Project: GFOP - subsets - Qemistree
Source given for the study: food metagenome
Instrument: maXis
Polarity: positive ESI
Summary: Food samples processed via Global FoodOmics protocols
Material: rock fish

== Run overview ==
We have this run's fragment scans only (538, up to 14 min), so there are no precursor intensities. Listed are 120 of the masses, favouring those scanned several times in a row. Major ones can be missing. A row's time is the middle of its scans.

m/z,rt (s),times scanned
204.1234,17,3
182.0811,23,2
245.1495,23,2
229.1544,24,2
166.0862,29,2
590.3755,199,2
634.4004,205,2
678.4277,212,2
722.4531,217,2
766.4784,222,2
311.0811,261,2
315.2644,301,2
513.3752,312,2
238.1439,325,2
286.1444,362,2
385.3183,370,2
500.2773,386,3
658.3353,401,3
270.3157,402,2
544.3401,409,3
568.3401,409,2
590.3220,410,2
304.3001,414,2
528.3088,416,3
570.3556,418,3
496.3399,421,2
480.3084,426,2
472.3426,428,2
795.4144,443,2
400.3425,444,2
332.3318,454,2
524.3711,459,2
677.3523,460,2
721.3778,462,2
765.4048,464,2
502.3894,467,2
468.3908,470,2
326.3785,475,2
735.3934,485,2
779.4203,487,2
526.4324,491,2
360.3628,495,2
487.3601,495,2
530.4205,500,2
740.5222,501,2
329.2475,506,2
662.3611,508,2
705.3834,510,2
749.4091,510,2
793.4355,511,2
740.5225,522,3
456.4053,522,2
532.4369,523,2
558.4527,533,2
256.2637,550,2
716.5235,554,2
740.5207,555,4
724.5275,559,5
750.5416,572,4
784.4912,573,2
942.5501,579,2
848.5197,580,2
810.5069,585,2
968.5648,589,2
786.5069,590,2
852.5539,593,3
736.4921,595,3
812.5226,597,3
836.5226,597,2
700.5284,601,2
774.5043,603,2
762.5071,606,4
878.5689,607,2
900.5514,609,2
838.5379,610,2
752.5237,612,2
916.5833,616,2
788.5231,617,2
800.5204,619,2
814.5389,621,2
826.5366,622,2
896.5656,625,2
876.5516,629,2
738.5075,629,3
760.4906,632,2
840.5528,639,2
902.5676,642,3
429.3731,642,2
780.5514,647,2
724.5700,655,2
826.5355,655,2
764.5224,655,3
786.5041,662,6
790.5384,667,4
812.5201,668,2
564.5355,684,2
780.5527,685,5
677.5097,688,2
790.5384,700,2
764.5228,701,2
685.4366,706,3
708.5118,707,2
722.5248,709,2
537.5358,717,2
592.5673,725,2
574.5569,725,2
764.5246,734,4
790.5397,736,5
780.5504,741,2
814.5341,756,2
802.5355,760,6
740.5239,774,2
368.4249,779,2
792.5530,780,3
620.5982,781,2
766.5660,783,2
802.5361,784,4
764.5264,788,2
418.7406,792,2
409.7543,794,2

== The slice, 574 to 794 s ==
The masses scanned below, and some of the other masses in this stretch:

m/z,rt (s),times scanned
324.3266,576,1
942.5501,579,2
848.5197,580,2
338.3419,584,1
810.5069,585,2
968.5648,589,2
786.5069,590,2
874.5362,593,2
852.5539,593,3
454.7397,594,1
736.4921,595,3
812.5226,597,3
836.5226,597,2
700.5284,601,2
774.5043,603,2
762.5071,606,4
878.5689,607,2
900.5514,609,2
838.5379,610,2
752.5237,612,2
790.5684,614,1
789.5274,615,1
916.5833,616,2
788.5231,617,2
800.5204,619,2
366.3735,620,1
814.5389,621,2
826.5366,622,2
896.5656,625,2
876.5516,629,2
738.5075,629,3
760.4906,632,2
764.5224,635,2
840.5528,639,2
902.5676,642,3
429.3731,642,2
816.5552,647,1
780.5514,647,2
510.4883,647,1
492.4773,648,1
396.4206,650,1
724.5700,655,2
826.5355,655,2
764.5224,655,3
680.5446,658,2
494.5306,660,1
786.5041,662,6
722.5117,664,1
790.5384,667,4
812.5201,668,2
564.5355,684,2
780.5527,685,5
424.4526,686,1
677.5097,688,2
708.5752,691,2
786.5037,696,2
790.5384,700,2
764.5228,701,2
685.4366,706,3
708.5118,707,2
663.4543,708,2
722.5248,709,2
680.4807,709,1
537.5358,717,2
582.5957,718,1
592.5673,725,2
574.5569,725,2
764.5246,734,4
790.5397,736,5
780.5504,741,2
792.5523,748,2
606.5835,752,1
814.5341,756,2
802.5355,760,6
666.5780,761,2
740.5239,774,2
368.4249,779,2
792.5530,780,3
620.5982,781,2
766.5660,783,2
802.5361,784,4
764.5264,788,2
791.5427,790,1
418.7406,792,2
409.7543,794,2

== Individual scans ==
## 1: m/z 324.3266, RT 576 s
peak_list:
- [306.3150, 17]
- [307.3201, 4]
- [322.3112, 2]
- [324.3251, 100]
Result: Ion C21H42NO+, likely [M+H]+ of C21H41NO; structure open. Estimated probability 0.85.
Peak assignments: 306.3150 = C21H40N+ (H2O lost) | 324.3251 = C21H42NO+ precursor

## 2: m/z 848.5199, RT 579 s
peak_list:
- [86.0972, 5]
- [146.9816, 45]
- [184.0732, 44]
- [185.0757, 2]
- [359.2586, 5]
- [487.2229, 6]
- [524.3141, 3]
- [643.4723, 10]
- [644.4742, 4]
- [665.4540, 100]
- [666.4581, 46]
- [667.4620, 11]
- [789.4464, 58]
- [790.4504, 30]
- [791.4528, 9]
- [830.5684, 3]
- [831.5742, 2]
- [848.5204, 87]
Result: Likely the lipid PC 40:10 (C48H76NO8P, [M+Na]+). Estimated probability 0.74.
Peak assignments: 146.9816 = C2H5NaO4P+ | 359.2586 = C23H35O3+ | 643.4723 = C43H63O4+ | 789.4464 = C45H67NaO8P+ (C3H9N lost) | 790.4504 = C45H68NaO8P+• | 848.5204 = C48H76NNaO8P+ precursor

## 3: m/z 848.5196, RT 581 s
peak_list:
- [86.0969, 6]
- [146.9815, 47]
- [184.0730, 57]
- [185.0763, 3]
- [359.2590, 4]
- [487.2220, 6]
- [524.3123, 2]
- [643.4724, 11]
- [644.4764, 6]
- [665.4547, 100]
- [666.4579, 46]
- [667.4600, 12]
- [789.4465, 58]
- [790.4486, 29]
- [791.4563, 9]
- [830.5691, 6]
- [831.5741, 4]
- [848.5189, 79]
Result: Likely the lipid PC 40:10 (C48H76NO8P, [M+Na]+). Estimated probability 0.74.
Peak assignments: 86.0969 = C5H12N+ | 146.9815 = C2H5NaO4P+ | 643.4724 = C43H63O4+ | 789.4465 = C45H67NaO8P+ (C3H9N lost) | 848.5189 = C48H76NNaO8P+ precursor

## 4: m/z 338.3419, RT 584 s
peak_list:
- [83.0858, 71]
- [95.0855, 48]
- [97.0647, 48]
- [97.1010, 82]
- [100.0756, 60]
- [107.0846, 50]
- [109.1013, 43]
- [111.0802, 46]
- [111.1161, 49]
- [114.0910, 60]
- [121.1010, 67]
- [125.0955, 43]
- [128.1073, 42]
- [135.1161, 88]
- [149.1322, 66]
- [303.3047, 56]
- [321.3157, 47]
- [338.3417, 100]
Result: Ion C22H44NO+, likely [M+H]+ of C22H43NO; structure open. Estimated probability 0.97. Class: Fatty Acyls.
Peak assignments: 83.0858 = C6H11+ | 95.0855 = C7H11+ | 97.0647 = C6H9O+ | 97.1010 = C7H13+ | 100.0756 = C5H10NO+ | 107.0846 = C8H11+ | 109.1013 = C8H13+ | 111.0802 = C7H11O+ | 111.1161 = C8H15+ | 114.0910 = C6H12NO+ | 121.1010 = C9H13+ | 125.0955 = C8H13O+ | 128.1073 = C7H14NO+ | 135.1161 = C10H15+ | 149.1322 = C11H17+ | 303.3047 = C22H39+ (H2O + NH3 lost) | 321.3157 = C22H41O+ (NH3 lost) | 338.3417 = C22H44NO+ precursor

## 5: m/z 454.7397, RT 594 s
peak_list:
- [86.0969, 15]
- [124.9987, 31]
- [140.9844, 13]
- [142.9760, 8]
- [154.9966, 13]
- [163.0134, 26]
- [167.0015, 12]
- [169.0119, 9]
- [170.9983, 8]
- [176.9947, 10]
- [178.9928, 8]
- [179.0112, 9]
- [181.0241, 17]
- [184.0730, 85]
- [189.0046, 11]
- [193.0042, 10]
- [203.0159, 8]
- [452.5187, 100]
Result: Low-mass fragments fit 86.0969 C5H12N+. No formula scored well. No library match.

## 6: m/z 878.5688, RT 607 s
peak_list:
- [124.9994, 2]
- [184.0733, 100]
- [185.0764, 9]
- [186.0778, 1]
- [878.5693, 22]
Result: Best ion formula, uncertain: C52H81NO8P+. Estimated probability 0.79.

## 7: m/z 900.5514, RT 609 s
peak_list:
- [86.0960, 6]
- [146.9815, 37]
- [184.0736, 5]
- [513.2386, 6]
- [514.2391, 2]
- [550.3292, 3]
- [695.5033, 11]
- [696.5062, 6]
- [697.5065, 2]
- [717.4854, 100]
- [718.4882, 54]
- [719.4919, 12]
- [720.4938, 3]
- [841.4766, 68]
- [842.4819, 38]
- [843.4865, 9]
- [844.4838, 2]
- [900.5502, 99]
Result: Likely the lipid PC 44:12 (C52H80NO8P, [M+Na]+). Estimated probability 0.85.
Peak assignments: 86.0960 = C5H12N+ | 146.9815 = C2H5NaO4P+ | 695.5033 = C47H67O4+ | 696.5062 = C41H72NNaO4P+ | 841.4766 = C49H71NaO8P+ (C3H9N lost) | 842.4819 = C49H72NaO8P+• | 900.5502 = C52H80NNaO8P+ precursor

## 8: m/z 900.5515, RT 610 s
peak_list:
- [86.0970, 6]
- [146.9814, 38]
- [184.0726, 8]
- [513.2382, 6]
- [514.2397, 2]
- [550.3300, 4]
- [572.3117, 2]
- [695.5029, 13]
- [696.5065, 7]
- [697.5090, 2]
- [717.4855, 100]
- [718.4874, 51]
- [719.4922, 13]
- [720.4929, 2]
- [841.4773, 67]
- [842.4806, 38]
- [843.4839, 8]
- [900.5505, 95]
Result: Likely the lipid PC 44:12 (C52H80NO8P, [M+Na]+). Estimated probability 0.85.
Peak assignments: 86.0970 = C5H12N+ | 146.9814 = C2H5NaO4P+ | 695.5029 = C47H67O4+ | 696.5065 = C41H72NNaO4P+ | 841.4773 = C49H71NaO8P+ (C3H9N lost) | 842.4806 = C49H72NaO8P+• | 900.5505 = C52H80NNaO8P+ precursor

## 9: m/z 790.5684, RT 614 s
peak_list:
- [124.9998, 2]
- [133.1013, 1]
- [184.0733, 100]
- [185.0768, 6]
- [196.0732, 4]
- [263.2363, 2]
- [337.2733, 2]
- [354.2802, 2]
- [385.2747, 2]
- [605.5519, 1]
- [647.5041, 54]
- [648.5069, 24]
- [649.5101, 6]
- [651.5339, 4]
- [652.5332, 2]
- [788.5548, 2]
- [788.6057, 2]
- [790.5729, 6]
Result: Best ion formula, uncertain: C44H82NNaO7P+. A better scan would help confirm this. Estimated probability 0.61.
Peak assignments: 647.5041 = C43H67O4+ | 651.5339 = C43H71O4+ | 790.5729 = C44H82NNaO7P+ precursor

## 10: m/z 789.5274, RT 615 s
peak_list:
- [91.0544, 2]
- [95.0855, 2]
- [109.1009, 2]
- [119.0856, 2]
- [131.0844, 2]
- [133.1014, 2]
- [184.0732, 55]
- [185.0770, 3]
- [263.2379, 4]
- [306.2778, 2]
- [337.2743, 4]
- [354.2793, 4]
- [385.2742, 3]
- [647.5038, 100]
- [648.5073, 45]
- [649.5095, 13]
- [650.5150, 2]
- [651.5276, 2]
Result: Best ion formula, uncertain: C45H75NO8P+. What was isolated is the M+1 isotope of that ion. Estimated probability 0.52.

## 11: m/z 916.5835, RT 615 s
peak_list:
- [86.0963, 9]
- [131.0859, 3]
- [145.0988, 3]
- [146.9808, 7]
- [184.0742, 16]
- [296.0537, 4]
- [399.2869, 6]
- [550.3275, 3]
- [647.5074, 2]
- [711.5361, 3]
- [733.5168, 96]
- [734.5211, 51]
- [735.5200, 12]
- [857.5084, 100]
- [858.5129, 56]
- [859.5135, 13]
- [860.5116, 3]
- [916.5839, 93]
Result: Ion C53H84NNaO8P+, likely [M+Na]+ of C53H84NO8P; structure open. Estimated probability 0.88. Class: Glycerophospholipids.
Peak assignments: 86.0963 = C5H12N+ | 146.9808 = C2H5NaO4P+ | 296.0537 = C16H10NO5+ | 857.5084 = C50H75NaO8P+ (C3H9N lost) | 858.5129 = C50H76NaO8P+• | 916.5839 = C53H84NNaO8P+ precursor

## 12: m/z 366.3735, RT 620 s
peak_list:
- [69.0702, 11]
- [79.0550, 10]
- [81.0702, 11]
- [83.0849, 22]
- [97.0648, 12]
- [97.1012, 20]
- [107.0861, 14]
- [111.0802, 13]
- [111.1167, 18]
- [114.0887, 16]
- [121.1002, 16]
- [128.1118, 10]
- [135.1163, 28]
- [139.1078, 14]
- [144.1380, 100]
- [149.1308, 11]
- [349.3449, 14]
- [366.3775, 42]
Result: Likely the lipid FA 24:1 amide (C24H47NO, [M+H]+). Estimated probability 0.73.
Peak assignments: 69.0702 = C5H9+ | 79.0550 = C6H7+ | 81.0702 = C6H9+ | 83.0849 = C6H11+ | 97.0648 = C6H9O+ | 97.1012 = C7H13+ | 107.0861 = C8H11+ | 111.0802 = C7H11O+ | 111.1167 = C8H15+ | 121.1002 = C9H13+ | 135.1163 = C10H15+ | 144.1380 = C8H18NO+ | 349.3449 = C24H45O+ (NH3 lost)

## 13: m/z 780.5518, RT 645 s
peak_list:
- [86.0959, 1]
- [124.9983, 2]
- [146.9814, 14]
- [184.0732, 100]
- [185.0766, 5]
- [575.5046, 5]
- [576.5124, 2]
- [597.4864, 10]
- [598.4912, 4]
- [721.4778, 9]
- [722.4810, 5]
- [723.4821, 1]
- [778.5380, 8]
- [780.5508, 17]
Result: Best ion formula, uncertain: C42H80NNaO8P+. Estimated probability 0.62.
Peak assignments: 146.9814 = C2H5NaO4P+ | 721.4778 = C39H71NaO8P+ (C3H9N lost) | 780.5508 = C42H80NNaO8P+ precursor

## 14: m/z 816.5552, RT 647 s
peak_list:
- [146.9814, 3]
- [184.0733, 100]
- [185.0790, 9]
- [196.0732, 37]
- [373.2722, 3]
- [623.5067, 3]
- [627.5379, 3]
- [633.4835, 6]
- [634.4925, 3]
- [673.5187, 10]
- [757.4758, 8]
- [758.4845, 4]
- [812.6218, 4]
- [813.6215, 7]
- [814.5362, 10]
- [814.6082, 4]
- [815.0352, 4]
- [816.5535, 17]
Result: Best ion formula, uncertain: C45H80NNaO8P+. Another ion of the same compound would help confirm this. Estimated probability 0.79.
Peak assignments: 757.4758 = C42H71NaO8P+ (C3H9N lost) | 816.5535 = C45H80NNaO8P+ precursor

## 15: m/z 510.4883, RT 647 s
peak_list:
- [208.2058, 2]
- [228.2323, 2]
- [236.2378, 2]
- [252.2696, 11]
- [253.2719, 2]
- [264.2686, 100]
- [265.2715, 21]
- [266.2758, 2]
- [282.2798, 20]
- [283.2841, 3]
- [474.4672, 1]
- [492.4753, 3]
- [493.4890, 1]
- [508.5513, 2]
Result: ceramide; Cer 18:1;O2/14:0; C32H63NO3; [M+H]+.
Peak assignments: 264.2686 = C18H34N+

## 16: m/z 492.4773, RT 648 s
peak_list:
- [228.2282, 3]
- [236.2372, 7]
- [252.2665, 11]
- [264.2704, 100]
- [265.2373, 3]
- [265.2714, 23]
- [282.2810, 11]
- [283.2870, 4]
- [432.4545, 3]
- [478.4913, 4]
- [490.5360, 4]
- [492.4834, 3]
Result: Elutes with scan 15, and the two masses fit one molecule, C32H63NO3, as [M+H]+ there and [M+H-H2O]+ here. The ion is then C32H62NO2+.

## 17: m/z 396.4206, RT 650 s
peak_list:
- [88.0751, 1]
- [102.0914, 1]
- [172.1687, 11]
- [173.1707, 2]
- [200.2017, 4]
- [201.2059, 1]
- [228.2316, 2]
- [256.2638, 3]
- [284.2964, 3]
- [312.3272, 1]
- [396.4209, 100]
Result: Tentatively N-octyloctadecanamide, CCCCCCCCCCCCCCCCCC(=O)NCCCCCCCC or a related isomer (C26H53NO, [M+H]+). Estimated probability 0.52.
Possible structures for C26H53NO [M+H]+ (probability): 13% N-octyloctadecanamide, CCCCCCCCCCCCCCCCCC(=O)NCCCCCCCC | 12% N-hexadecyldecanamide, CCCCCCCCCCCCCCCCNC(=O)CCCCCCCCC | 7% 16-methyl-N-octylheptadecanamide, CCCCCCCCNC(=O)CCCCCCCCCCCCCCC(C)C | 4% N,N-dioctyldecanamide, CCCCCCCCCC(=O)N(CCCCCCCC)CCCCCCCC | 64% none of these
Peak assignments: 88.0751 = C4H10NO+ | 102.0914 = C5H12NO+ | 172.1687 = C10H22NO+ | 228.2316 = C14H30NO+ (C12H24 lost) | 256.2638 = C16H34NO+ (C10H20 lost) | 396.4209 = C26H54NO+ precursor

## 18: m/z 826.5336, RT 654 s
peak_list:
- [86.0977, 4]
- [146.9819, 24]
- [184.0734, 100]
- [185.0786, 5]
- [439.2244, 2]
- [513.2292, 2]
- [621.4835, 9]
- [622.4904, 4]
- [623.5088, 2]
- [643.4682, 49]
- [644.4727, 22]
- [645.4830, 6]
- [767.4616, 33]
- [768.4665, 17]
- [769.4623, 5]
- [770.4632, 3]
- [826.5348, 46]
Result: Best ion formula, uncertain: C46H78NNaO8P+. Another ion of the same compound would help confirm this. Estimated probability 0.64.
Peak assignments: 146.9819 = C2H5NaO4P+ | 767.4616 = C43H69NaO8P+ (C3H9N lost) | 768.4665 = C43H70NaO8P+• | 826.5348 = C46H78NNaO8P+ precursor

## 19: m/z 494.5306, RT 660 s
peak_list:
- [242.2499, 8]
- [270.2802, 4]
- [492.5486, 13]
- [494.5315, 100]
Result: Likely inorganic or metal-containing ion. A better scan would help confirm this. Estimated probability 0.78.

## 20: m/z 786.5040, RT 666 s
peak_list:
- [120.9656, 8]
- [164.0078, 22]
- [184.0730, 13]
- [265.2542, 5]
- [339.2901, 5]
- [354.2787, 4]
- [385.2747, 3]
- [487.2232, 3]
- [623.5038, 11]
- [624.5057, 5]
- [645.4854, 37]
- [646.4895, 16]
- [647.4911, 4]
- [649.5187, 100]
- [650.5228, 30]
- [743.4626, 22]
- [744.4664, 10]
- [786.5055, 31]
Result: Best ion formula, uncertain: C43H74NNaO8P+. Estimated probability 0.74. Class: Glycerophospholipids.
Peak assignments: 164.0078 = C2H8NNaO4P+ | 339.2901 = C21H39O3+ | 623.5038 = C41H67O4+ (C2H7NNaO4P lost) | 649.5187 = C39H72NO4P+• | 743.4626 = C41H69NaO8P+ (C2H5N lost) | 786.5055 = C43H74NNaO8P+ precursor

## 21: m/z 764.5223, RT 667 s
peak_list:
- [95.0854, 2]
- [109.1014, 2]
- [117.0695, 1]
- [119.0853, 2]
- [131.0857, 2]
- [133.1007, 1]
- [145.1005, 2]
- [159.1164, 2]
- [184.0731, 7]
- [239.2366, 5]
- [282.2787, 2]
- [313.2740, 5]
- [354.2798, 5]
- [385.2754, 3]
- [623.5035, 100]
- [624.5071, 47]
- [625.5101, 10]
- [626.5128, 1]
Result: Composition C43H75NO8P+; not identified further. Estimated probability 0.96. Class: Glycerophospholipids. A better scan would help confirm this.
Peak assignments: 239.2366 = C16H31O+ | 313.2740 = C19H37O3+ | 354.2798 = C24H36NO+ | 623.5035 = C41H67O4+ (C2H8NO4P lost)

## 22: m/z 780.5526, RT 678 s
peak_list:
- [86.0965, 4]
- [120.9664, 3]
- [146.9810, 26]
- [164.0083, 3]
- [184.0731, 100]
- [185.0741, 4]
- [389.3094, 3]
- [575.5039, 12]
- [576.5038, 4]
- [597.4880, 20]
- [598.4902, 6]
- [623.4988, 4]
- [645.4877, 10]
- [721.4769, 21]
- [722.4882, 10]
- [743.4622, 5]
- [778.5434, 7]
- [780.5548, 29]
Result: Best ion formula, uncertain: C42H80NNaO8P+. Estimated probability 0.62.
Peak assignments: 146.9810 = C2H5NaO4P+ | 575.5039 = C37H67O4+ | 597.4880 = C39H65O4+ | 645.4877 = C39H68NO4P+• | 721.4769 = C39H71NaO8P+ (C3H9N lost) | 780.5548 = C42H80NNaO8P+ precursor

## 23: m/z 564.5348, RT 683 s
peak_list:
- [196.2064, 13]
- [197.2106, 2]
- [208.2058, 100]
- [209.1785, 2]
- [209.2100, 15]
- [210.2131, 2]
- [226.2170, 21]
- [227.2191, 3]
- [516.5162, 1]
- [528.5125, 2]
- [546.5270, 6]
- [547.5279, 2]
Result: A weak lead: Cer 36:2;O2, C36H69NO3, [M+H]+. Estimated probability 0.64.
Peak assignments: 196.2064 = C13H26N+ | 208.2058 = C14H26N+ | 226.2170 = C14H28NO+

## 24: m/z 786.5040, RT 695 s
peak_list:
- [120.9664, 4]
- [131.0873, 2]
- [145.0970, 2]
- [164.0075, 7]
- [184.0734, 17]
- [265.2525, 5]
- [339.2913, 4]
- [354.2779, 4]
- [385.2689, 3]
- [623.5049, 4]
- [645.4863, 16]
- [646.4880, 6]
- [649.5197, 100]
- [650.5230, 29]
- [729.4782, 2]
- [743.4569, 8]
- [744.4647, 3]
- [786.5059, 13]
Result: Best ion formula, uncertain: C43H74NNaO8P+. Estimated probability 0.74. Class: Glycerophospholipids.
Peak assignments: 164.0075 = C2H8NNaO4P+ | 265.2525 = C18H33O+ | 649.5197 = C39H72NO4P+• | 786.5059 = C43H74NNaO8P+ precursor

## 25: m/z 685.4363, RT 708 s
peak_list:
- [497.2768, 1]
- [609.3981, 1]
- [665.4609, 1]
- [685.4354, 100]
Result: Best ion formula, uncertain: C42H63NaO4P+. Another ion of the same compound would help confirm this.

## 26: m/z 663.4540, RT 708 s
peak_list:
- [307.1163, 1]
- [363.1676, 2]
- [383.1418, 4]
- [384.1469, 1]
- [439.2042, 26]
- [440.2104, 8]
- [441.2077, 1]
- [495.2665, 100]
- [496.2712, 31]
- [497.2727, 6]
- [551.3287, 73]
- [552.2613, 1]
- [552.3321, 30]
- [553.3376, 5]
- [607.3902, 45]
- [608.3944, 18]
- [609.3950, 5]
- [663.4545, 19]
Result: [M+H]+, C42H63O4P, CC(C)(C)c1ccc(OP(=O)(Oc2ccc(C(C)(C)C)cc2C(C)(C)C)Oc2ccc(C(C)(C)C)cc2C(C)(C)C)c(C(C)(C)C)c1, Tris(2,4-di-tert-butylphenyl)phosphate [level 2].
Peak assignments: 439.2042 = C26H32O4P+ | 495.2665 = C30H40O4P+ (C12H24 lost) | 551.3287 = C34H48O4P+ (C8H16 lost) | 607.3902 = C38H56O4P+ (C4H8 lost) | 663.4545 = C42H64O4P+ precursor

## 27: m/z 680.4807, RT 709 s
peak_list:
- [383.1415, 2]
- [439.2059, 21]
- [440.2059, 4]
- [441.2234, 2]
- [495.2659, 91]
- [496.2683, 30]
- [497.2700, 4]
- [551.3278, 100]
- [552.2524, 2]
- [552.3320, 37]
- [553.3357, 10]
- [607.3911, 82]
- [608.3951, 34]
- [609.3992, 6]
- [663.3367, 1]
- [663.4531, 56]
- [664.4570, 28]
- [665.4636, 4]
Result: Appears at about the same time as scan 26, and together they fit one molecule, C42H63O4P, as [M+H]+ there and [M+NH4]+ here. Likely Tris(2,4-di-tert-butylphenyl)phosphate, CC(C)(C)c1ccc(OP(=O)(Oc2ccc(C(C)(C)C)cc2C(C)(C)C)Oc2ccc(C(C)(C)C)cc2C(C)(C)C)c(C(C)(C)C)c1 (C42H63O4P, [M+NH4]+). Estimated probability 0.80.
Possible structures for C42H63O4P [M+NH4]+ (probability): 80% Tris(2,4-di-tert-butylphenyl)phosphate, CC(C)(C)c1ccc(OP(=O)(Oc2ccc(C(C)(C)C)cc2C(C)(C)C)Oc2ccc(C(C)(C)C)cc2C(C)(C)C)c(C(C)(C)C)c1 | 20% none of these
Peak assignments: 495.2659 = C30H40O4P+ (C12H27N lost) | 551.3278 = C34H48O4P+ (C8H19N lost) | 607.3911 = C38H56O4P+ (C4H11N lost) | 663.4531 = C42H64O4P+ (NH3 lost)

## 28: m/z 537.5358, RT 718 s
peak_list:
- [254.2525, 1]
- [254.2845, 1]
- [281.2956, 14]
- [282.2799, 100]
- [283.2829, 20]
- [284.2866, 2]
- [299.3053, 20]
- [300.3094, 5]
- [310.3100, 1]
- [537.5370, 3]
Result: Composition C34H69N2O2+; not identified further.

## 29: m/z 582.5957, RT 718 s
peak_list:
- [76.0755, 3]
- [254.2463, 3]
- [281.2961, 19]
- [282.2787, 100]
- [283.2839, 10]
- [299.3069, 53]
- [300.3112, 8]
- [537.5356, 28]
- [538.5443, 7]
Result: Best ion formula, uncertain: C36H76N3O2+. Estimated probability 0.70.
Possible structures for C36H72N2O2 [M+NH4]+ (probability): 48% N-[2-(hexadecanoylamino)ethyl]octadecanamide, CCCCCCCCCCCCCCCCCC(=O)NCCNC(=O)CCCCCCCCCCCCCCC | 52% none of these
Peak assignments: 282.2787 = C18H36NO+ | 537.5356 = C34H69N2O2+ (C2H7N lost)

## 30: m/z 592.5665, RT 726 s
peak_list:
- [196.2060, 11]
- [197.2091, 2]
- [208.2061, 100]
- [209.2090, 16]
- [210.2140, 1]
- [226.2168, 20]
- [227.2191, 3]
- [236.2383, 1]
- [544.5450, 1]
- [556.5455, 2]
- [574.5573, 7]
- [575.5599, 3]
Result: A weak lead: Cer 38:2;O2, C38H73NO3, [M+H]+. Estimated probability 0.66.
Peak assignments: 196.2060 = C13H26N+ | 208.2061 = C14H26N+ | 226.2168 = C14H28NO+

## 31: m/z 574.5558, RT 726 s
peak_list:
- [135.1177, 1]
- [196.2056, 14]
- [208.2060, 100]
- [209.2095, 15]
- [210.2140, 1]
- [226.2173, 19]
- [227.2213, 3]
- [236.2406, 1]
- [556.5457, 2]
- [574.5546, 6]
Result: Comes out with scan 30, and the two masses fit one molecule, C38H73NO3, as [M+H]+ there and [M+H-H2O]+ here. Likely the lipid Cer 38:2;O2 (C38H73NO3, [M+H-H2O]+). Estimated probability 0.71.
Peak assignments: 196.2056 = C13H26N+ | 208.2060 = C14H26N+ | 574.5546 = C38H72NO2+ precursor

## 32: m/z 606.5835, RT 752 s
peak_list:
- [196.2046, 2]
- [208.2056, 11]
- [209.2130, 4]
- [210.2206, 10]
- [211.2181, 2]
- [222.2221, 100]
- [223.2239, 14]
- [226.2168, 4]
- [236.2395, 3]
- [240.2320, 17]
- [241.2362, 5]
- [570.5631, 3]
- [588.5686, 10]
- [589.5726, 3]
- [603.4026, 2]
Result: A weak lead: Cer 39:2;O2, C39H75NO3, [M+H]+. Estimated probability 0.50.
Peak assignments: 208.2056 = C14H26N+ | 210.2206 = C14H28N+ | 222.2221 = C15H28N+ | 226.2168 = C14H28NO+ | 240.2320 = C15H30NO+ | 588.5686 = C39H74NO2+ (H2O lost)

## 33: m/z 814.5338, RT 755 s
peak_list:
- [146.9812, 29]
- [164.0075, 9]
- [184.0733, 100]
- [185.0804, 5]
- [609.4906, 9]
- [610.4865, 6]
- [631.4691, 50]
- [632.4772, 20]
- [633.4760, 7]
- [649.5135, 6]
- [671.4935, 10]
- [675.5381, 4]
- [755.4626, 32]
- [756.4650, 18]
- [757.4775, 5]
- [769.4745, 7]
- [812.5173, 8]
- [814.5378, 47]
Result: Best ion formula, uncertain: C45H78NNaO8P+. Estimated probability 0.54.
Peak assignments: 146.9812 = C2H5NaO4P+ | 164.0075 = C2H8NNaO4P+ | 185.0804 = C9H13O4+ | 755.4626 = C42H69NaO8P+ (C3H9N lost) | 757.4775 = C42H71NaO8P+ (C3H7N lost) | 769.4745 = C43H71NaO8P+ (C2H7N lost) | 814.5378 = C45H78NNaO8P+ precursor

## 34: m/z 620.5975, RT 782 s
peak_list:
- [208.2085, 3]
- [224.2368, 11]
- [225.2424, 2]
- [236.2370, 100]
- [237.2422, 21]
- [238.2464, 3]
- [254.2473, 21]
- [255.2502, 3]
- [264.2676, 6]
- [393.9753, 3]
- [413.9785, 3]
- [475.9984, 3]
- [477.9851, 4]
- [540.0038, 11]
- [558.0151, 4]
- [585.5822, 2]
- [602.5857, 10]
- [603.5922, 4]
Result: A weak lead: Cer 40:2;O2, C40H77NO3, [M+H]+. Estimated probability 0.54.
Peak assignments: 224.2368 = C15H30N+ | 236.2370 = C16H30N+ | 254.2473 = C16H32NO+ | 264.2676 = C18H34N+ | 602.5857 = C40H76NO2+ (H2O lost)

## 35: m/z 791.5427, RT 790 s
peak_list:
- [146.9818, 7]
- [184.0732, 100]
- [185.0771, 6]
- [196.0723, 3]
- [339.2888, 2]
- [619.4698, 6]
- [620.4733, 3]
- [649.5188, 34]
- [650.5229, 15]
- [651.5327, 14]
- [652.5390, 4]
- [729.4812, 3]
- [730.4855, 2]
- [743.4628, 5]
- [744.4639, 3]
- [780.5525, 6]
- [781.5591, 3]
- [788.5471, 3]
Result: Composition C45H77NO8P+; not identified further. Estimated probability 0.94. Class: Glycerophospholipids. What was isolated is the M+1 isotope of that ion.

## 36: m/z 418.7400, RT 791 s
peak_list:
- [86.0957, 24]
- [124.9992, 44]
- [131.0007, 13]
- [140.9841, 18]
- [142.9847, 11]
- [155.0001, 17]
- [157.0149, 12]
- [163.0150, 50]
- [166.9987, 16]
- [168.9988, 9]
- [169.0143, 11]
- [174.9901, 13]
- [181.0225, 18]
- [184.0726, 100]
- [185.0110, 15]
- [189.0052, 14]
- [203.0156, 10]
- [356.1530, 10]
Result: Low-mass fragments fit 86.0957 C5H12N+. No formula scored well. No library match.

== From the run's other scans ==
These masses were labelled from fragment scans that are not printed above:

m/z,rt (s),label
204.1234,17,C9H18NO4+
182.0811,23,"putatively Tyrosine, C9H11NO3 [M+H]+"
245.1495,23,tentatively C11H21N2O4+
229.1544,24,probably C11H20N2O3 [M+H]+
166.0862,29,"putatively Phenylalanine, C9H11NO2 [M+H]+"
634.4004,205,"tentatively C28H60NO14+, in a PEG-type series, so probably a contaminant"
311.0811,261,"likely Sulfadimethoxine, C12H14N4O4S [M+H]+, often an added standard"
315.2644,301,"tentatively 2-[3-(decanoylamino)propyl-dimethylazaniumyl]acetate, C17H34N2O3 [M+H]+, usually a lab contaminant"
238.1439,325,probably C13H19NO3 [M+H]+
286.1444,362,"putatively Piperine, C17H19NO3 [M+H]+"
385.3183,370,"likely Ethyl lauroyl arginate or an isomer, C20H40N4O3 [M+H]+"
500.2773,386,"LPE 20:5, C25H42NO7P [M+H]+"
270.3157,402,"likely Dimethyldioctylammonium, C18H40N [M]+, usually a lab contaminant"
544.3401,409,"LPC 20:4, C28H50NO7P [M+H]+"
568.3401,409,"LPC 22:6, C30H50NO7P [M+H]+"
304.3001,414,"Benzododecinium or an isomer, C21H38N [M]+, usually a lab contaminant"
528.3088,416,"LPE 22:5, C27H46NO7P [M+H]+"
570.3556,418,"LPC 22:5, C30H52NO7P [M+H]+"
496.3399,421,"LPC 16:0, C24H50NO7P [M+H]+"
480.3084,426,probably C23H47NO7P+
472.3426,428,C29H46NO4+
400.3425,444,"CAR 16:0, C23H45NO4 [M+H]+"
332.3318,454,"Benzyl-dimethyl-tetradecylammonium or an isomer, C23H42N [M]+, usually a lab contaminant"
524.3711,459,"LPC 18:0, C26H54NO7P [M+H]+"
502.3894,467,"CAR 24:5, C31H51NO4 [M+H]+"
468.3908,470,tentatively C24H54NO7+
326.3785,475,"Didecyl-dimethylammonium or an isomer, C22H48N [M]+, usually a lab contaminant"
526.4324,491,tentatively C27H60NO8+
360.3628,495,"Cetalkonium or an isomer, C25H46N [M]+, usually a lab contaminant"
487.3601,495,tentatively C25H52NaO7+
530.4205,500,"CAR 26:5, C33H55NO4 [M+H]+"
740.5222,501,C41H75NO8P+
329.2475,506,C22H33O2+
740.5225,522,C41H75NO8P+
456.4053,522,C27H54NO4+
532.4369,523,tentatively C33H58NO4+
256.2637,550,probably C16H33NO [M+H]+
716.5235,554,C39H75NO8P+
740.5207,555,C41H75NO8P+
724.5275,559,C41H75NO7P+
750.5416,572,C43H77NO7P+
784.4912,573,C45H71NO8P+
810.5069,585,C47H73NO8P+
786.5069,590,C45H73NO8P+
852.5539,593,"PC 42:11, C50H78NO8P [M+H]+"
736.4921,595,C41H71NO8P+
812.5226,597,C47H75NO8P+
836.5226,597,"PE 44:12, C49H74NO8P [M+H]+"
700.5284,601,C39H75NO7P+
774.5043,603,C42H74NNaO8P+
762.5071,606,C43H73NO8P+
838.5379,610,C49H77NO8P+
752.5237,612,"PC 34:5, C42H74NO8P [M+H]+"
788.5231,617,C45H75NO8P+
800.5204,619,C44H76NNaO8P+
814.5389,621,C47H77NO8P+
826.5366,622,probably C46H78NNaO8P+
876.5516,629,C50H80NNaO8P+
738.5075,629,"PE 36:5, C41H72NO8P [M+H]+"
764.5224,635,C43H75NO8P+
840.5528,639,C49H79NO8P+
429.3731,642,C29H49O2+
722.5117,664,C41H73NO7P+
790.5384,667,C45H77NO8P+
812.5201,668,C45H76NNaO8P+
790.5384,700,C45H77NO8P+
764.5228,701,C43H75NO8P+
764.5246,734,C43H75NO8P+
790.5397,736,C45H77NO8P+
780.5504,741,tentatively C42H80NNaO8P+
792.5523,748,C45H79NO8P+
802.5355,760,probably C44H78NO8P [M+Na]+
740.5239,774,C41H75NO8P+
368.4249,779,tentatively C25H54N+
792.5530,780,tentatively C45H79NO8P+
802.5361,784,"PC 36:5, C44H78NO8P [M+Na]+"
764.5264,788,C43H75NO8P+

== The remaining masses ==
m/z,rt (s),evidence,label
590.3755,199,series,"likely an ethoxylated polymer, one of a series with steps of C2H4O"
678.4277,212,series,"likely an ethoxylated polymer, one of a series with steps of C2H4O"
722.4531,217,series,"likely an ethoxylated polymer, one of a series with steps of C2H4O"
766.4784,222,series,"likely an ethoxylated polymer, one of a series with steps of C2H4O"
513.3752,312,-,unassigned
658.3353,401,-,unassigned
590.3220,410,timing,probably [M+Na]+ of the molecule that gives 568.3401 (LPC 22:6)
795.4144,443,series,"likely an ethoxylated polymer, one of a series with steps of C2H4O"
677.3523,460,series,"likely an ethoxylated polymer, one of a series with steps of C2H4O"
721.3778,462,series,"likely an ethoxylated polymer, one of a series with steps of C2H4O"
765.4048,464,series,"likely an ethoxylated polymer, one of a series with steps of C2H4O"
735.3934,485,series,"likely an ethoxylated polymer, one of a series with steps of C2H4O"
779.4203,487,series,"likely an ethoxylated polymer, one of a series with steps of C2H4O"
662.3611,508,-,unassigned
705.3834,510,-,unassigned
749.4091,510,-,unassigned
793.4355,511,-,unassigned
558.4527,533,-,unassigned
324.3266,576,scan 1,probably C21H41NO [M+H]+
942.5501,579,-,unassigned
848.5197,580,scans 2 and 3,"likely PC 40:10, C48H76NO8P [M+Na]+"
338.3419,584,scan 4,probably C22H43NO [M+H]+
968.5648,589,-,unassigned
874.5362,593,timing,probably [M+Na]+ of the molecule that gives 852.5539 (PC 42:11)
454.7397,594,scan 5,unassigned
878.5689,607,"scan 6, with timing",probably [M+H]+ of the molecule that gives 900.5514 (likely PC 44:12)
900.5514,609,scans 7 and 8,"likely PC 44:12, C52H80NO8P [M+Na]+"
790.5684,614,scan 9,tentatively C44H82NNaO7P+
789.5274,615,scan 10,perhaps an isotope peak of C45H75NO8P+
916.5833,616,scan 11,probably C53H84NO8P [M+Na]+
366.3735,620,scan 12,"likely FA 24:1 amide, C24H47NO [M+H]+, usually a lab contaminant"
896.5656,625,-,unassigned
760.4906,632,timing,probably [M+Na]+ of the molecule that gives 738.5075 (PE 36:5)
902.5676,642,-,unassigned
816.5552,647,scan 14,tentatively C45H80NNaO8P+
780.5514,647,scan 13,tentatively C42H80NNaO8P+
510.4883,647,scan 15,"Cer 18:1;O2/14:0, C32H63NO3 [M+H]+"
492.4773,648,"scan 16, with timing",probably [M+H-H2O]+ of the molecule that gives 510.4883 (Cer 18:1;O2/14:0)
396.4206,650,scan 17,"tentatively N-octyloctadecanamide or an isomer, C26H53NO [M+H]+, usually a lab contaminant"
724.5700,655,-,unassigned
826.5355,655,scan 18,tentatively C46H78NNaO8P+
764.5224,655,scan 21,probably C43H75NO8P+
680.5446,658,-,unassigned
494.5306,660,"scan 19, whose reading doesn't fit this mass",unassigned
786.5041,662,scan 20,tentatively C43H74NNaO8P+
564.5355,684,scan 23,"tentatively Cer 36:2;O2, C36H69NO3 [M+H]+"
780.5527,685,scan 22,tentatively C42H80NNaO8P+
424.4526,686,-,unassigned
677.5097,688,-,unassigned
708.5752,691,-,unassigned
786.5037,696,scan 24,tentatively C43H74NNaO8P+
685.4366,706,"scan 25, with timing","probably [M+Na]+ of the molecule that gives 663.4543 (putatively Tris(2,4-di-tert-butylphenyl)phosphate), usually a lab contaminant"
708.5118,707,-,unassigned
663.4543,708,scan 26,"putatively Tris(2,4-di-tert-butylphenyl)phosphate, C42H63O4P [M+H]+, usually a lab contaminant"
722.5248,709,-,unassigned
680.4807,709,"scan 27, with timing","probably [M+NH4]+ of the molecule that gives 663.4543 (putatively Tris(2,4-di-tert-butylphenyl)phosphate), usually a lab contaminant"
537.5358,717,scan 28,probably C34H69N2O2+
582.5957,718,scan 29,tentatively C36H76N3O2+
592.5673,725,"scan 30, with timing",probably [M+H]+ of the molecule that gives 574.5569 (likely Cer 38:2;O2)
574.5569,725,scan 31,"likely Cer 38:2;O2, C38H73NO3 [M+H-H2O]+"
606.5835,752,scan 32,"tentatively Cer 39:2;O2, C39H75NO3 [M+H]+"
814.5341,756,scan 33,tentatively C45H78NNaO8P+
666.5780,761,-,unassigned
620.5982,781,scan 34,"tentatively Cer 40:2;O2, C40H77NO3 [M+H]+"
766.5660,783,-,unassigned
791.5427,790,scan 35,perhaps an isotope peak of C45H77NO8P+
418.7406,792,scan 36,unassigned
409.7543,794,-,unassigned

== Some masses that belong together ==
- At 409 s, 2 masses probably come from one molecule, LPC 22:6 (C30H50NO7P): 568.3401 [M+H]+ and 590.3220 [M+Na]+.
- At 593 s, 2 masses probably come from one molecule, PC 42:11 (C50H78NO8P): 852.5539 [M+H]+ and 874.5362 [M+Na]+.
- At 609 s, 2 masses probably come from one molecule, likely PC 44:12 (C52H80NO8P): 900.5514 [M+Na]+ and 878.5689 [M+H]+.
- At 629 s, 2 masses probably come from one molecule, PE 36:5 (C41H72NO8P): 738.5075 [M+H]+ and 760.4906 [M+Na]+.
- At 647 s, 2 masses probably come from one molecule, Cer 18:1;O2/14:0 (C32H63NO3): 510.4883 [M+H]+ and 492.4773 [M+H-H2O]+.
- At 708 s, 3 masses probably come from one molecule, putatively Tris(2,4-di-tert-butylphenyl)phosphate (C42H63O4P), usually a lab contaminant: 663.4543 [M+H]+, 685.4366 [M+Na]+ and 680.4807 [M+NH4]+.
- At 725 s, 2 masses probably come from one molecule, likely Cer 38:2;O2 (C38H73NO3): 574.5569 [M+H-H2O]+ and 592.5673 [M+H]+.